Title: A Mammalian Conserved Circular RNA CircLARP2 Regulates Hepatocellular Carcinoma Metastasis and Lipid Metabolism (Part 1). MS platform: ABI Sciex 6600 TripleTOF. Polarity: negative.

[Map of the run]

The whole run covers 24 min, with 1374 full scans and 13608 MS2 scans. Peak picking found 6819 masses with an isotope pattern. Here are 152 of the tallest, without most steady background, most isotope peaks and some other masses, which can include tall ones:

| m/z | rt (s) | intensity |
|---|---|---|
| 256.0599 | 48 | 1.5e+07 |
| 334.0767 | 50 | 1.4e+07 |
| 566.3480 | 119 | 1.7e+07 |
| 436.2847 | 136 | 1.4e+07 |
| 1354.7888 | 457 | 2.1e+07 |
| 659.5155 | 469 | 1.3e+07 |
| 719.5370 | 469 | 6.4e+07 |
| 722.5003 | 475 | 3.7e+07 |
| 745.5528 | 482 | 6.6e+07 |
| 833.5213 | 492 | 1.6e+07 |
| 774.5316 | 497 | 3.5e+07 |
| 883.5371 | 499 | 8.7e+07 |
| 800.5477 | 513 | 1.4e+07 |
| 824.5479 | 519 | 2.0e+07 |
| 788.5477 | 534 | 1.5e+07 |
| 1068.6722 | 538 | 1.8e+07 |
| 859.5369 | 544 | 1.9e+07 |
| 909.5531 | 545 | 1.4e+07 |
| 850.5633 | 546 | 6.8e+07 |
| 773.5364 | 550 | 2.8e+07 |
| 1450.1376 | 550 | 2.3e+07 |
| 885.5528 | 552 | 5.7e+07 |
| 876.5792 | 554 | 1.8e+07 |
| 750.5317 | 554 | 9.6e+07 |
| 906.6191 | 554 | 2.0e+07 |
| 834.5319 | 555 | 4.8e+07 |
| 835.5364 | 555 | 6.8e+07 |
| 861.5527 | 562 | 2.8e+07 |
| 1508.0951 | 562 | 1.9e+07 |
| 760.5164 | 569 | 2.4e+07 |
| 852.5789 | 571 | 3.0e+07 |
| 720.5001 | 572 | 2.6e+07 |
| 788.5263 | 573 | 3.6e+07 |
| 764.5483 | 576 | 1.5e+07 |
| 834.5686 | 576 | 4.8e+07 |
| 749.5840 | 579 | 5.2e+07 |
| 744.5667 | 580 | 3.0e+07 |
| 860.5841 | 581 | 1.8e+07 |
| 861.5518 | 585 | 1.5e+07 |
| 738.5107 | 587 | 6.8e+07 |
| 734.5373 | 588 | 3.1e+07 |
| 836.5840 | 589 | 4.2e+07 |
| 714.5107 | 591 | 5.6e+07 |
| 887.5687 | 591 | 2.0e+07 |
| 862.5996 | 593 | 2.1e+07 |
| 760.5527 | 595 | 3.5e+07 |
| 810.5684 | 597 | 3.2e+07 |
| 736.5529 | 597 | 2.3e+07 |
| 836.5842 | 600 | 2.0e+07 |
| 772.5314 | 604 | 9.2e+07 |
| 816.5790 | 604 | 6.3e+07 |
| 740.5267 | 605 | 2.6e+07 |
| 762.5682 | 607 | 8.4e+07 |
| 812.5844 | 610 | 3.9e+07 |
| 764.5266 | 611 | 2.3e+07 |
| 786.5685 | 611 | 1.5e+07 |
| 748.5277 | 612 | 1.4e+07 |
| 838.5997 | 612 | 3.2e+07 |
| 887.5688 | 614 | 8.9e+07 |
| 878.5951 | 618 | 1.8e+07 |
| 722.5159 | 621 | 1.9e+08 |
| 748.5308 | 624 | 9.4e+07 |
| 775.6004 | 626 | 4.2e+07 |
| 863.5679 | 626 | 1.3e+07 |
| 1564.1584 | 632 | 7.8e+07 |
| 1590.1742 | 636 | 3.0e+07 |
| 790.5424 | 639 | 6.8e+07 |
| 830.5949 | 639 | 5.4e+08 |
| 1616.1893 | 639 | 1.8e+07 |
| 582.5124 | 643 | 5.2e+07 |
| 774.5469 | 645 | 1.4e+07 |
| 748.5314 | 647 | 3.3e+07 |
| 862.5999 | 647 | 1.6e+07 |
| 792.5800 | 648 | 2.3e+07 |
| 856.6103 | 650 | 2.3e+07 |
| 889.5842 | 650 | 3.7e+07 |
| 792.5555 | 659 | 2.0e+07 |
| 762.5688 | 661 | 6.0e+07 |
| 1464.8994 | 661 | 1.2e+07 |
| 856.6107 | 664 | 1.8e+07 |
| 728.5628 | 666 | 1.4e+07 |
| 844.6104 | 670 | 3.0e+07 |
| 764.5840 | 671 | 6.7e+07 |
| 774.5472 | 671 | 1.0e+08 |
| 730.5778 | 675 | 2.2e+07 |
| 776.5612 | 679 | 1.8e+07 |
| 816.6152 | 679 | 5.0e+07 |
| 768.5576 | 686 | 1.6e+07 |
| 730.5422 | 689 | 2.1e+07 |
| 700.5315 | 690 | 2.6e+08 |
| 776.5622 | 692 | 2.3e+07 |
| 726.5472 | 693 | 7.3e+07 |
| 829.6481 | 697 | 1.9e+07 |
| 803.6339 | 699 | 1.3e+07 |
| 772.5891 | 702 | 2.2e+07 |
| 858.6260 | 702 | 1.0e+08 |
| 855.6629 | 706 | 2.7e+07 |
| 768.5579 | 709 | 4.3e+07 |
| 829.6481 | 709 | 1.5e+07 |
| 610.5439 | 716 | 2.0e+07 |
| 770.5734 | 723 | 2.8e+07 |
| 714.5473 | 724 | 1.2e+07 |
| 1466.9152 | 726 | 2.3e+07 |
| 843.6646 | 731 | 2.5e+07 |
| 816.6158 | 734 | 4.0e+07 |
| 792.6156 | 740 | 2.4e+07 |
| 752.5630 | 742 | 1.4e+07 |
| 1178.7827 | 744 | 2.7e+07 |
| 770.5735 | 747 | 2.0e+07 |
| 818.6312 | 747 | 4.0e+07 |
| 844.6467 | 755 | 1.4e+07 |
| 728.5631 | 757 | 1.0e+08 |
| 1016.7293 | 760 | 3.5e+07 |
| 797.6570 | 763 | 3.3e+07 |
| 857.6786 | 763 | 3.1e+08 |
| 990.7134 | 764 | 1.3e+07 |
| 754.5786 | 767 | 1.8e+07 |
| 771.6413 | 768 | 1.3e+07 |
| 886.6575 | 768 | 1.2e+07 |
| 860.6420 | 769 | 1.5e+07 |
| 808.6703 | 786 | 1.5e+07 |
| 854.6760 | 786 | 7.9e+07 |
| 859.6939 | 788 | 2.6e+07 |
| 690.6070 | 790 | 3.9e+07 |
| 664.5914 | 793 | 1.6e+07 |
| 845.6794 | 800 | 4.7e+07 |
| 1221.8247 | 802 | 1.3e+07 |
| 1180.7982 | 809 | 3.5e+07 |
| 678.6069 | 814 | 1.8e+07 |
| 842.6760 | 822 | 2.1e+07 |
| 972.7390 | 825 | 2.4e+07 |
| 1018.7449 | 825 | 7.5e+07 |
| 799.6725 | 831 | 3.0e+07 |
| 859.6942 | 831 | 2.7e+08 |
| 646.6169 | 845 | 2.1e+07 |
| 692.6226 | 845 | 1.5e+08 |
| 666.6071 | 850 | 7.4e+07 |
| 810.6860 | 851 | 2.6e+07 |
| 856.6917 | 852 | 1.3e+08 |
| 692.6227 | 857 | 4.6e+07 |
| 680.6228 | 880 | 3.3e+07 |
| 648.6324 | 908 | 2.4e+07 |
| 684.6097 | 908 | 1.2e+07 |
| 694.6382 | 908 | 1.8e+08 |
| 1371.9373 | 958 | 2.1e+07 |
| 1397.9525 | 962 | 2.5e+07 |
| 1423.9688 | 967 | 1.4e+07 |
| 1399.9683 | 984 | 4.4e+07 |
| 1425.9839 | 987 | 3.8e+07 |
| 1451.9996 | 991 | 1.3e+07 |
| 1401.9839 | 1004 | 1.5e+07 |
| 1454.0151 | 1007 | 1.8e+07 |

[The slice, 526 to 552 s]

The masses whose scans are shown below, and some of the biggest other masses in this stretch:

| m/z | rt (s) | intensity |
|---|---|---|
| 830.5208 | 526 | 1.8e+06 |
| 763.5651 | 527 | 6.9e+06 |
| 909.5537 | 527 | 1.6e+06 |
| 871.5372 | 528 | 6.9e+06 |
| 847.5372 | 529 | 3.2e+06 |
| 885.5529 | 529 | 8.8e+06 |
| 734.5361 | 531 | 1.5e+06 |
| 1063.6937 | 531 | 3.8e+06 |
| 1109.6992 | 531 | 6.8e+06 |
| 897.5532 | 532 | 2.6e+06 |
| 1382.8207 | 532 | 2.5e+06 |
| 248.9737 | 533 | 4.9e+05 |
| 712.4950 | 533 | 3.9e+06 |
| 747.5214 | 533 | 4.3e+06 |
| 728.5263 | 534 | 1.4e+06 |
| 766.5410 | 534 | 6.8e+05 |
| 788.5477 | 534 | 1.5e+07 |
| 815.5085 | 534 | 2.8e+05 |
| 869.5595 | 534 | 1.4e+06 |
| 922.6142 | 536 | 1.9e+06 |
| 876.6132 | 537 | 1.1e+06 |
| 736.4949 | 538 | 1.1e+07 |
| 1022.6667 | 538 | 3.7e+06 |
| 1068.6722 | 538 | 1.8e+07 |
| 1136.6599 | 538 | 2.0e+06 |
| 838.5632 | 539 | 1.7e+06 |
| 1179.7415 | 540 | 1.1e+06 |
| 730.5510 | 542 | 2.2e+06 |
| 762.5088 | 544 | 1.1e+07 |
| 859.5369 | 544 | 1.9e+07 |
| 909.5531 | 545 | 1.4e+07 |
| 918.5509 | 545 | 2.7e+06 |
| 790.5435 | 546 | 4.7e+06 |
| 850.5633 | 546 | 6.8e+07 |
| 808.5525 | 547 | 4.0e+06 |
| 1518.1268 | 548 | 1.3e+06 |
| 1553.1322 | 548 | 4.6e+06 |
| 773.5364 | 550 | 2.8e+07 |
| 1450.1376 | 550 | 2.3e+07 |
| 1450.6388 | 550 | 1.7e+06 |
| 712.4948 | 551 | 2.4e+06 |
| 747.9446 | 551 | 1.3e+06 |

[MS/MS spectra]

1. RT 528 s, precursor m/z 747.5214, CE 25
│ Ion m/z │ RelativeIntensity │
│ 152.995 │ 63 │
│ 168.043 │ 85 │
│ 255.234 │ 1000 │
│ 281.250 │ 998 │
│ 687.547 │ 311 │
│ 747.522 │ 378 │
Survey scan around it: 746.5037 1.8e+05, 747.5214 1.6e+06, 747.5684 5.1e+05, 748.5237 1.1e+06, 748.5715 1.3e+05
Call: phosphatidylglycerol (or its isomer BMP); PG 16:0_18:1; C40H77O10P; [M-H]-.
Assigned peaks: 152.995 = C3H6O5P-; 255.234 = C16H31O2-; 281.250 = C18H33O2-; 747.522 = C40H76O10P- (precursor)

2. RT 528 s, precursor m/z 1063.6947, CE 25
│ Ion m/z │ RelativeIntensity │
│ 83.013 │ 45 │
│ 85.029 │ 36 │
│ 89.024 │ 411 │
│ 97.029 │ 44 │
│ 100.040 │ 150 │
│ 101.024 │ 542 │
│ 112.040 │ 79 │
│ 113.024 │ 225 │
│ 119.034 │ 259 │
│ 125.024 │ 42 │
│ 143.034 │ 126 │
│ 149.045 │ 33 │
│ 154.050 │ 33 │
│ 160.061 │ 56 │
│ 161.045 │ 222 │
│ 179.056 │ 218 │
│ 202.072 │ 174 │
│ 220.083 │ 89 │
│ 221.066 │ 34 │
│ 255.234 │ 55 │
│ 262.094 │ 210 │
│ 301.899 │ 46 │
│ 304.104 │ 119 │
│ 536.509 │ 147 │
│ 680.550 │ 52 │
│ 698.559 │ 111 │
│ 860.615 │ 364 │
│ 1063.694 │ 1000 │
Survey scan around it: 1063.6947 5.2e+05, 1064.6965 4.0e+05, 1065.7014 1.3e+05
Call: The ion is C54H99N2O18-. Class: Sphingolipids.
Assigned peaks: 113.024 = C5H5O3-; 125.024 = C6H5O3-; 149.045 = C5H9O5-; 161.045 = C6H9O5-; 179.056 = C6H11O6-; 202.072 = C8H12NO5-; 220.083 = C8H14NO6-; 255.234 = C16H31O2-; 262.094 = C10H16NO7-; 304.104 = C12H18NO8-; 680.550 = C40H74NO7-; 698.559 = C40H76NO8-; 860.615 = C46H86NO13-; 1063.694 = C54H99N2O18- (precursor)

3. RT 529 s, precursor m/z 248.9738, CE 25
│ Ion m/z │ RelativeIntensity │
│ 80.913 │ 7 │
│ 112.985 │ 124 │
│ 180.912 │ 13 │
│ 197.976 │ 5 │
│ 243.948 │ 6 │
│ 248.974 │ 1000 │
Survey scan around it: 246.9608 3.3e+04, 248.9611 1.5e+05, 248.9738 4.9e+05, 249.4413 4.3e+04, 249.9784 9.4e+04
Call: Likely inorganic or metal-containing ion.

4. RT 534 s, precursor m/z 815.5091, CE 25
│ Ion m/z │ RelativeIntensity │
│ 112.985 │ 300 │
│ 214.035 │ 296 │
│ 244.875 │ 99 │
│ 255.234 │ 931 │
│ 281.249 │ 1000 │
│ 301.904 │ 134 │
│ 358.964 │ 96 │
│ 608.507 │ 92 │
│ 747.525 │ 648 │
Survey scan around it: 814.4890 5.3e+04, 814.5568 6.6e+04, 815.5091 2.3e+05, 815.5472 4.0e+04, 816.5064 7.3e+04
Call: Appears at about the same time as scan 1, and together they fit one molecule, C40H77O10P, as [M-H]- there and [M-H+HCOONa]- here. So this ion is probably C41H77NaO12P-.
Assigned peaks: 255.234 = C16H31O2-; 281.249 = C18H33O2-

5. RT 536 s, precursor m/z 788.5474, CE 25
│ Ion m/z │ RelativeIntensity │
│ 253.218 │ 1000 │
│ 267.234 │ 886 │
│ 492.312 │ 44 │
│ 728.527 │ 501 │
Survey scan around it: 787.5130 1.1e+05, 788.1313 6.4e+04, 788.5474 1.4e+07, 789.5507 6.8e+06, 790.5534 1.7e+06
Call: [M+HCOO]- of PC 16:1_17:1, C41H78NO8P (rule-based lipid annotation).
Assigned peaks: 253.218 = C16H29O2-; 267.234 = C17H31O2-; 492.312 = C24H47NO7P-; 728.527 = C40H75NO8P-

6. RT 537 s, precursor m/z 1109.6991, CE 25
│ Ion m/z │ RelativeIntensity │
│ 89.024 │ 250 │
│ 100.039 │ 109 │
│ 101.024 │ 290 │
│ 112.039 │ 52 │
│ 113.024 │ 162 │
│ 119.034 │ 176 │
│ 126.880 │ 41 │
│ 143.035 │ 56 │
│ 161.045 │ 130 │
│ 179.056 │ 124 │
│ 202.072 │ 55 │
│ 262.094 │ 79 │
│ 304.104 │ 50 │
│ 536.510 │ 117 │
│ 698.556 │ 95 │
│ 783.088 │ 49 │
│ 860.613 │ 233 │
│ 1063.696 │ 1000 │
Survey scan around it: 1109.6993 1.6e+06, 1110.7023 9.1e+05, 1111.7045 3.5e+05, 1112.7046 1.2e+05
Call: Ion formula probably C55H101N2O20-. Another ion of the same compound would help confirm this.

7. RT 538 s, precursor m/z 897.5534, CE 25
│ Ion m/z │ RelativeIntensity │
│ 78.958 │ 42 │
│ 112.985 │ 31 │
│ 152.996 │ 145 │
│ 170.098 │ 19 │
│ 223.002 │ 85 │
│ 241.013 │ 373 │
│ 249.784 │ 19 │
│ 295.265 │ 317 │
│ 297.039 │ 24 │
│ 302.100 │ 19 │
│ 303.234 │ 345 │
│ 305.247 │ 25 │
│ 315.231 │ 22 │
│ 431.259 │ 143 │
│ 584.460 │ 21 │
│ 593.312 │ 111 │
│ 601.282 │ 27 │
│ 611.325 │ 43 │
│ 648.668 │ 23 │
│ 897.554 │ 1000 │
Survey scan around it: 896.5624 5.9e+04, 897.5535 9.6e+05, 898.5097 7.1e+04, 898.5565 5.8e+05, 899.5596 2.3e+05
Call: Lipid: PI 19:1_20:4 (C48H83O13P, [M-H]-).
Assigned peaks: 152.996 = C3H6O5P-; 223.002 = C6H8O7P-; 241.013 = C6H10O8P-; 295.265 = C19H35O2-; 297.039 = C9H14O9P-; 303.234 = C20H31O2-; 431.259 = C29H35O3-; 593.312 = C28H50O11P-; 601.282 = C29H46O11P-; 897.554 = C48H82O13P- (precursor)

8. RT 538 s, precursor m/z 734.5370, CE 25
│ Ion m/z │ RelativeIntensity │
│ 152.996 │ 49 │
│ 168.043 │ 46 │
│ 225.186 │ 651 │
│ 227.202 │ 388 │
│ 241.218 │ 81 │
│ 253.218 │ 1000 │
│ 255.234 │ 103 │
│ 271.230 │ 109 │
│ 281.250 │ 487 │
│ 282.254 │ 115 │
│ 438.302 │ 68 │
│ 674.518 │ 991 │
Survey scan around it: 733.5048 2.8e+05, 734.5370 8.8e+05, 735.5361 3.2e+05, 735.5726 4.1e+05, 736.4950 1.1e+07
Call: Likely formula C38H76NO7P ([M+HCOO]-, ion C39H77NO9P-). Class: Glycerophospholipids.
Assigned peaks: 152.996 = C3H6O5P-; 168.043 = C4H11NO4P-; 225.186 = C14H25O2-; 227.202 = C14H27O2-; 241.218 = C15H29O2-; 253.218 = C16H29O2-; 255.234 = C16H31O2-; 281.250 = C18H33O2-

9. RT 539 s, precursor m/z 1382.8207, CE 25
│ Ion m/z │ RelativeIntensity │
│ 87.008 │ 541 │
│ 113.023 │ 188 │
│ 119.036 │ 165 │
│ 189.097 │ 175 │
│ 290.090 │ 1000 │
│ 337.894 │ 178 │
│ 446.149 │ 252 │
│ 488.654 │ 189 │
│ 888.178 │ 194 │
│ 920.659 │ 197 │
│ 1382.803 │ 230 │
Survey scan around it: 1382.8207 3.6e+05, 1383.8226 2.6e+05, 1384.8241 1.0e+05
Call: [M-H]- of C67H121N3O26; a weak lead is GM2 d18:1/18:0, CCCCCCCCCCCCCC=CC(O)C(COC1OC(CO)C(OC2OC(CO)C(OC3OC(CO)C(O)C(O)C3NC(C)=O)C(OC3(C(=O)O)CC(O)C(NC(C)=O)C(C(O)C(O)CO)O3)C2O)C(O)C1O)NC(=O)CCCCCCCCCCCCCCCCC or something close to it.
Assigned peaks: 113.023 = C3H3N3O2-•; 119.036 = C4H7O4-; 290.090 = C11H16NO8-; 446.149 = C25H22N2O6-•

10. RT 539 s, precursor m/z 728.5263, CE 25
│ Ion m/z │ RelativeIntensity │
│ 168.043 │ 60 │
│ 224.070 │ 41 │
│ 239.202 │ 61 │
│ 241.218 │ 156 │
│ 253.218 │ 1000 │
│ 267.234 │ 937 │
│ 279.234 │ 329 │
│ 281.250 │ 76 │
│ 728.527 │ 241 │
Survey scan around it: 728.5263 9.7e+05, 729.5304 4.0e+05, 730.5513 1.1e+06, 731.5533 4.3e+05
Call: Elutes with scan 5, which has this ion among its fragments, so it may be a piece broken off in the ion source. Without that clue: The ion is C40H75NO8P-. Class: Glycerophospholipids.
Assigned peaks: 168.043 = C4H11NO4P-; 224.070 = C7H15NO5P-; 239.202 = C15H27O2-; 241.218 = C15H29O2-; 253.218 = C16H29O2-; 267.234 = C17H31O2-; 279.234 = C18H31O2-; 281.250 = C18H33O2-; 728.527 = C40H75NO8P- (precursor)

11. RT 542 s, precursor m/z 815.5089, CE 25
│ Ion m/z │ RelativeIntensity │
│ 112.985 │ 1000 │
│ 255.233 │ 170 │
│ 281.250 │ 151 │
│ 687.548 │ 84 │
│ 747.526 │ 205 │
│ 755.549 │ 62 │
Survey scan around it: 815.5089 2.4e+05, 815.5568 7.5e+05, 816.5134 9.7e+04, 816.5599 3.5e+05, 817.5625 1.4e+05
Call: This mass peaks at the same time as that of scan 1, and together they fit one molecule, C40H77O10P, as [M-H]- there and [M-H+HCOONa]- here. The ion is then C41H77NaO12P-.

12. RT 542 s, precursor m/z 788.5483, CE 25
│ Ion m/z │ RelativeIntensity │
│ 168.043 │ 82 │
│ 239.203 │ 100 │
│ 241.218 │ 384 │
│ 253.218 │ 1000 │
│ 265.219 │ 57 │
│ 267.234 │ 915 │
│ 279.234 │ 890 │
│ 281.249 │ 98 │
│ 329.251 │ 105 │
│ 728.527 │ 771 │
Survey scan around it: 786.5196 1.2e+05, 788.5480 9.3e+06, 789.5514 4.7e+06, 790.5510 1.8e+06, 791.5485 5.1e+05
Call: Level 3: PC 33:2 | C41H78NO8P | [M+HCOO]-.
Assigned peaks: 168.043 = C4H11NO4P-; 239.203 = C15H27O2-; 241.218 = C15H29O2-; 253.218 = C16H29O2-; 265.219 = C17H29O2-; 267.234 = C17H31O2-; 279.234 = C18H31O2-; 281.249 = C18H33O2-; 728.527 = C40H75NO8P-

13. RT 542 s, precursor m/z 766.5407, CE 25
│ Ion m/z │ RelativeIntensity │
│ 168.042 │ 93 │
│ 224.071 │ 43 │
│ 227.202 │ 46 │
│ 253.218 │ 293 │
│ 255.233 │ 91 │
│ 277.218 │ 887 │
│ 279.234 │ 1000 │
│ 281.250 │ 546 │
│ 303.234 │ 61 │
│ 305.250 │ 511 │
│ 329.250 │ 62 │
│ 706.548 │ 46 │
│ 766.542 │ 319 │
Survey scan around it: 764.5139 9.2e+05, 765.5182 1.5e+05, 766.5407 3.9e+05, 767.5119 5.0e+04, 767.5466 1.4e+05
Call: The ion is C43H77NO8P-. Class: Glycerophospholipids.
Assigned peaks: 227.202 = C14H27O2-; 253.218 = C16H29O2-; 255.233 = C16H31O2-; 277.218 = C18H29O2-; 279.234 = C18H31O2-; 281.250 = C18H33O2-; 303.234 = C20H31O2-; 305.250 = C20H33O2-; 329.250 = C22H33O2-; 766.542 = C43H77NO8P- (precursor)

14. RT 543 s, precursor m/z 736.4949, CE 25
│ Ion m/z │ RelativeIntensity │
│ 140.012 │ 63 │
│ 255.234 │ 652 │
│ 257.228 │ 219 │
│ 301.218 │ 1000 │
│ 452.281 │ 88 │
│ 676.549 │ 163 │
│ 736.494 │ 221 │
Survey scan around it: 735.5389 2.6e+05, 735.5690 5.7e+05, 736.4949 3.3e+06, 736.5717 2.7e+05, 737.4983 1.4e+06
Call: Fragments are those of a phosphatidylethanolamine. Mass fits PE 16:0_20:5, C41H72NO8P, as [M-H]-.
Assigned peaks: 140.012 = C2H7NO4P-; 255.234 = C16H31O2-; 257.228 = C19H29-; 301.218 = C20H29O2-; 452.281 = C21H43NO7P-; 736.494 = C41H71NO8P- (precursor)

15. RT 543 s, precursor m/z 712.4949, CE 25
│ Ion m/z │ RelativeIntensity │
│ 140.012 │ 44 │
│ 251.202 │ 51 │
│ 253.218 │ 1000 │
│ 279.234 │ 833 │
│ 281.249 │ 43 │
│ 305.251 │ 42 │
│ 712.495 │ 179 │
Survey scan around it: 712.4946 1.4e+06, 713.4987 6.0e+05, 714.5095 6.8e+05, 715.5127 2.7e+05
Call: Lipid: PE 16:1_18:2 (C39H72NO8P, [M-H]-).
Assigned peaks: 140.012 = C2H7NO4P-; 251.202 = C16H27O2-; 253.218 = C16H29O2-; 279.234 = C18H31O2-; 281.249 = C18H33O2-; 712.495 = C39H71NO8P- (precursor)

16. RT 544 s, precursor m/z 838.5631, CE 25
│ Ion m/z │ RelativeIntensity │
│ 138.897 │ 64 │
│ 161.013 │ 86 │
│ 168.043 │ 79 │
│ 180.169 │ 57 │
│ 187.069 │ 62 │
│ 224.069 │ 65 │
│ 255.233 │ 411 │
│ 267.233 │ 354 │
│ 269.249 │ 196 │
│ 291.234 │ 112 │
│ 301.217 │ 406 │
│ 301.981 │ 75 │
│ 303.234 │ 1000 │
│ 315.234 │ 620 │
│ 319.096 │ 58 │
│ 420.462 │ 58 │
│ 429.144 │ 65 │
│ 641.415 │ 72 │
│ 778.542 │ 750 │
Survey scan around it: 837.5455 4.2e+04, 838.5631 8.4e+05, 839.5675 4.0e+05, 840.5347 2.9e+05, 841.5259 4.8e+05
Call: PC 37:5, C45H80NO8P, [M+HCOO]-; phosphatidylcholine by its class-specific fragments. Sum composition; the individual chains are not resolved.
Assigned peaks: 168.043 = C4H11NO4P-; 224.069 = C7H15NO5P-; 255.233 = C16H31O2-; 267.233 = C17H31O2-; 269.249 = C17H33O2-; 291.234 = C19H31O2-; 301.217 = C20H29O2-; 303.234 = C20H31O2-; 315.234 = C21H31O2-; 319.096 = C13H20O7P-; 778.542 = C44H77NO8P-

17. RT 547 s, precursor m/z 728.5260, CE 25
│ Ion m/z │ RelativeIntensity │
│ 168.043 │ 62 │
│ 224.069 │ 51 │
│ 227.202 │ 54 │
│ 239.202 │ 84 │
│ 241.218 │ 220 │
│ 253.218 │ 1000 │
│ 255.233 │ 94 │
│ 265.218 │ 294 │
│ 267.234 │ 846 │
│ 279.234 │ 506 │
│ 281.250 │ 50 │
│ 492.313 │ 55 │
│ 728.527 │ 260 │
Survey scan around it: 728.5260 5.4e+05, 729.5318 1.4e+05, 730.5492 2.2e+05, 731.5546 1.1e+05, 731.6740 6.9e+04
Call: Comes out with scan 5, whose fragments include this mass, so it may be a piece broken off in the ion source. Going by this scan only: The ion is C40H75NO8P-. Class: Glycerophospholipids.
Assigned peaks: 168.043 = C4H11NO4P-; 224.069 = C7H15NO5P-; 227.202 = C14H27O2-; 239.202 = C15H27O2-; 241.218 = C15H29O2-; 253.218 = C16H29O2-; 255.233 = C16H31O2-; 265.218 = C17H29O2-; 267.234 = C17H31O2-; 279.234 = C18H31O2-; 281.250 = C18H33O2-; 728.527 = C40H75NO8P- (precursor)

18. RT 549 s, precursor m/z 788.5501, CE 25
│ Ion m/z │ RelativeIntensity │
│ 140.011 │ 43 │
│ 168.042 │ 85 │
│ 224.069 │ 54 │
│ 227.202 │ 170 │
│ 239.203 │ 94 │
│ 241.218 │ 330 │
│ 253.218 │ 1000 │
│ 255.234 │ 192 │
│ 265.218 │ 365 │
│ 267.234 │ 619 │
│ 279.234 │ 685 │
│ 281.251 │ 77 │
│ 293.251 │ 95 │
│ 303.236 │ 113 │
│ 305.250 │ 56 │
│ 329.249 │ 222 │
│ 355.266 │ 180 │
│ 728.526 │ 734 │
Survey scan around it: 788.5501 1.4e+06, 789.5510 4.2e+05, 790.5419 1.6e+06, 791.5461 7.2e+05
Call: Fragments are those of a phosphatidylcholine. Mass fits PC 33:2, C41H78NO8P, as [M+HCOO]-.
Assigned peaks: 224.069 = C7H15NO5P-; 227.202 = C14H27O2-; 239.203 = C15H27O2-; 241.218 = C15H29O2-; 253.218 = C16H29O2-; 255.234 = C16H31O2-; 265.218 = C17H29O2-; 267.234 = C17H31O2-; 279.234 = C18H31O2-; 305.250 = C20H33O2-; 329.249 = C22H33O2-; 355.266 = C24H35O2-; 728.526 = C40H75NO8P-

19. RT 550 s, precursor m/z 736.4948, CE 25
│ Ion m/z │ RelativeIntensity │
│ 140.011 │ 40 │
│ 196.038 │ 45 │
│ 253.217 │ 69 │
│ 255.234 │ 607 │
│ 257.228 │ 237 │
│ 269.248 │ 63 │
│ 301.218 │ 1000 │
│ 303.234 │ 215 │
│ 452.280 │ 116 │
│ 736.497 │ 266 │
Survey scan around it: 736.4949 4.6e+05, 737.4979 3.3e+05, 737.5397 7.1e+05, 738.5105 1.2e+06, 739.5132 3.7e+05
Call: The fragments point to phosphatidylethanolamine: PE 16:0_20:5, C41H72NO8P, [M-H]-.
Assigned peaks: 196.038 = C5H11NO5P-; 253.217 = C16H29O2-; 255.234 = C16H31O2-; 257.228 = C19H29-; 301.218 = C20H29O2-; 303.234 = C20H31O2-; 452.280 = C21H43NO7P-; 736.497 = C41H71NO8P- (precursor)

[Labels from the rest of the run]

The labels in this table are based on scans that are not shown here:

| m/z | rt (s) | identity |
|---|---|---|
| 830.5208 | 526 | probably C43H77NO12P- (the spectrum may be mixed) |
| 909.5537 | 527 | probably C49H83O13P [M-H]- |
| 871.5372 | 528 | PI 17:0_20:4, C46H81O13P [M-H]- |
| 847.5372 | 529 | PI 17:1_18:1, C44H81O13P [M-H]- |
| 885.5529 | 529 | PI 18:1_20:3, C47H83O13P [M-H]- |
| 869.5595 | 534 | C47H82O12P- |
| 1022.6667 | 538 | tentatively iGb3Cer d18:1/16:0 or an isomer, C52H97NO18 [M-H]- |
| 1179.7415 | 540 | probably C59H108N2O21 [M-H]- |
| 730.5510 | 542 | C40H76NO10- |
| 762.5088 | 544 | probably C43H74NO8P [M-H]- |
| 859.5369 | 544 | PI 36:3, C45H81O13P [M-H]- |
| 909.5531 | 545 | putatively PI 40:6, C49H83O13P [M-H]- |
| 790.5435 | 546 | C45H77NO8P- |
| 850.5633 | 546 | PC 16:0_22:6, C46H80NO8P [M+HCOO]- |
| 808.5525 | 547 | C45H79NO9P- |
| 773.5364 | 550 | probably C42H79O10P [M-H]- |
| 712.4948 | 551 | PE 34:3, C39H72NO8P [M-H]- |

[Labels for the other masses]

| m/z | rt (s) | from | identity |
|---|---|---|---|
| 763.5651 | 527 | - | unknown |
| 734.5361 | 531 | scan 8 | probably C38H76NO7P [M+HCOO]- |
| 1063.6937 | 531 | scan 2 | C54H99N2O18- |
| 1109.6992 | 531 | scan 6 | tentatively C55H101N2O20- |
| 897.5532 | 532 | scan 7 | PI 19:1_20:4, C48H83O13P [M-H]- |
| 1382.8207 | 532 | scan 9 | tentatively GM2 d18:1/18:0 or an isomer, C67H121N3O26 [M-H]- |
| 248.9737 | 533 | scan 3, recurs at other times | probably an inorganic or metal-containing ion (perhaps background, or a peak's tail) |
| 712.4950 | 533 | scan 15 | PE 16:1_18:2, C39H72NO8P [M-H]- |
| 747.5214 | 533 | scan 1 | PG 16:0_18:1 or its isomer BMP, C40H77O10P [M-H]- |
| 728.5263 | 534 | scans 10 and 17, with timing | C40H75NO8P-, probably an in-source fragment of the molecule that gives 788.5477 (PC 16:1_17:1) |
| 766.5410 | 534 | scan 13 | C43H77NO8P- |
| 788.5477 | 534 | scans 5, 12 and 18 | PC 16:1_17:1, C41H78NO8P [M+HCOO]- |
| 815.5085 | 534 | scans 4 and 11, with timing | probably [M-H+HCOONa]- of the molecule that gives 747.5214 (PG 16:0_18:1 or its isomer BMP) |
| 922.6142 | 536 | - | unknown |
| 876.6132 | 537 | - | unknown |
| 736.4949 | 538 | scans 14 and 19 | PE 16:0_20:5, C41H72NO8P [M-H]- |
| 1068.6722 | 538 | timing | probably [M+HCOO]- of the molecule that gives 1022.6667 (tentatively iGb3Cer d18:1/16:0 or an isomer) |
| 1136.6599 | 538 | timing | probably [M+CF3COO]- of the molecule that gives 1022.6667 (tentatively iGb3Cer d18:1/16:0 or an isomer) |
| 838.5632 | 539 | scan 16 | PC 37:5, C45H80NO8P [M+HCOO]- |
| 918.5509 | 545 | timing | probably [M+HCOO+HCOONa]- of the molecule that gives 850.5633 (PC 16:0_22:6) |
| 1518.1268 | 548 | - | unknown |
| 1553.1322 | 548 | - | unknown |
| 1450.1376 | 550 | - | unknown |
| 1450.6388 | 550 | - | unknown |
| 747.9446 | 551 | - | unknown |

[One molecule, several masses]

- At 533 s, 2 masses probably come from one molecule, PG 16:0_18:1 or its isomer BMP (C40H77O10P): 747.5214 [M-H]- and 815.5085 [M-H+HCOONa]-.
- At 534 s, 2 masses probably come from one molecule, PC 16:1_17:1 (C41H78NO8P): 788.5477 [M+HCOO]- and 728.5263 fragment.
- At 538 s, 3 masses probably come from one molecule, tentatively iGb3Cer d18:1/16:0 or an isomer (C52H97NO18): 1022.6667 [M-H]-, 1068.6722 [M+HCOO]- and 1136.6599 [M+CF3COO]-.
- At 546 s, 2 masses probably come from one molecule, PC 16:0_22:6 (C46H80NO8P): 850.5633 [M+HCOO]- and 918.5509 [M+HCOO+HCOONa]-.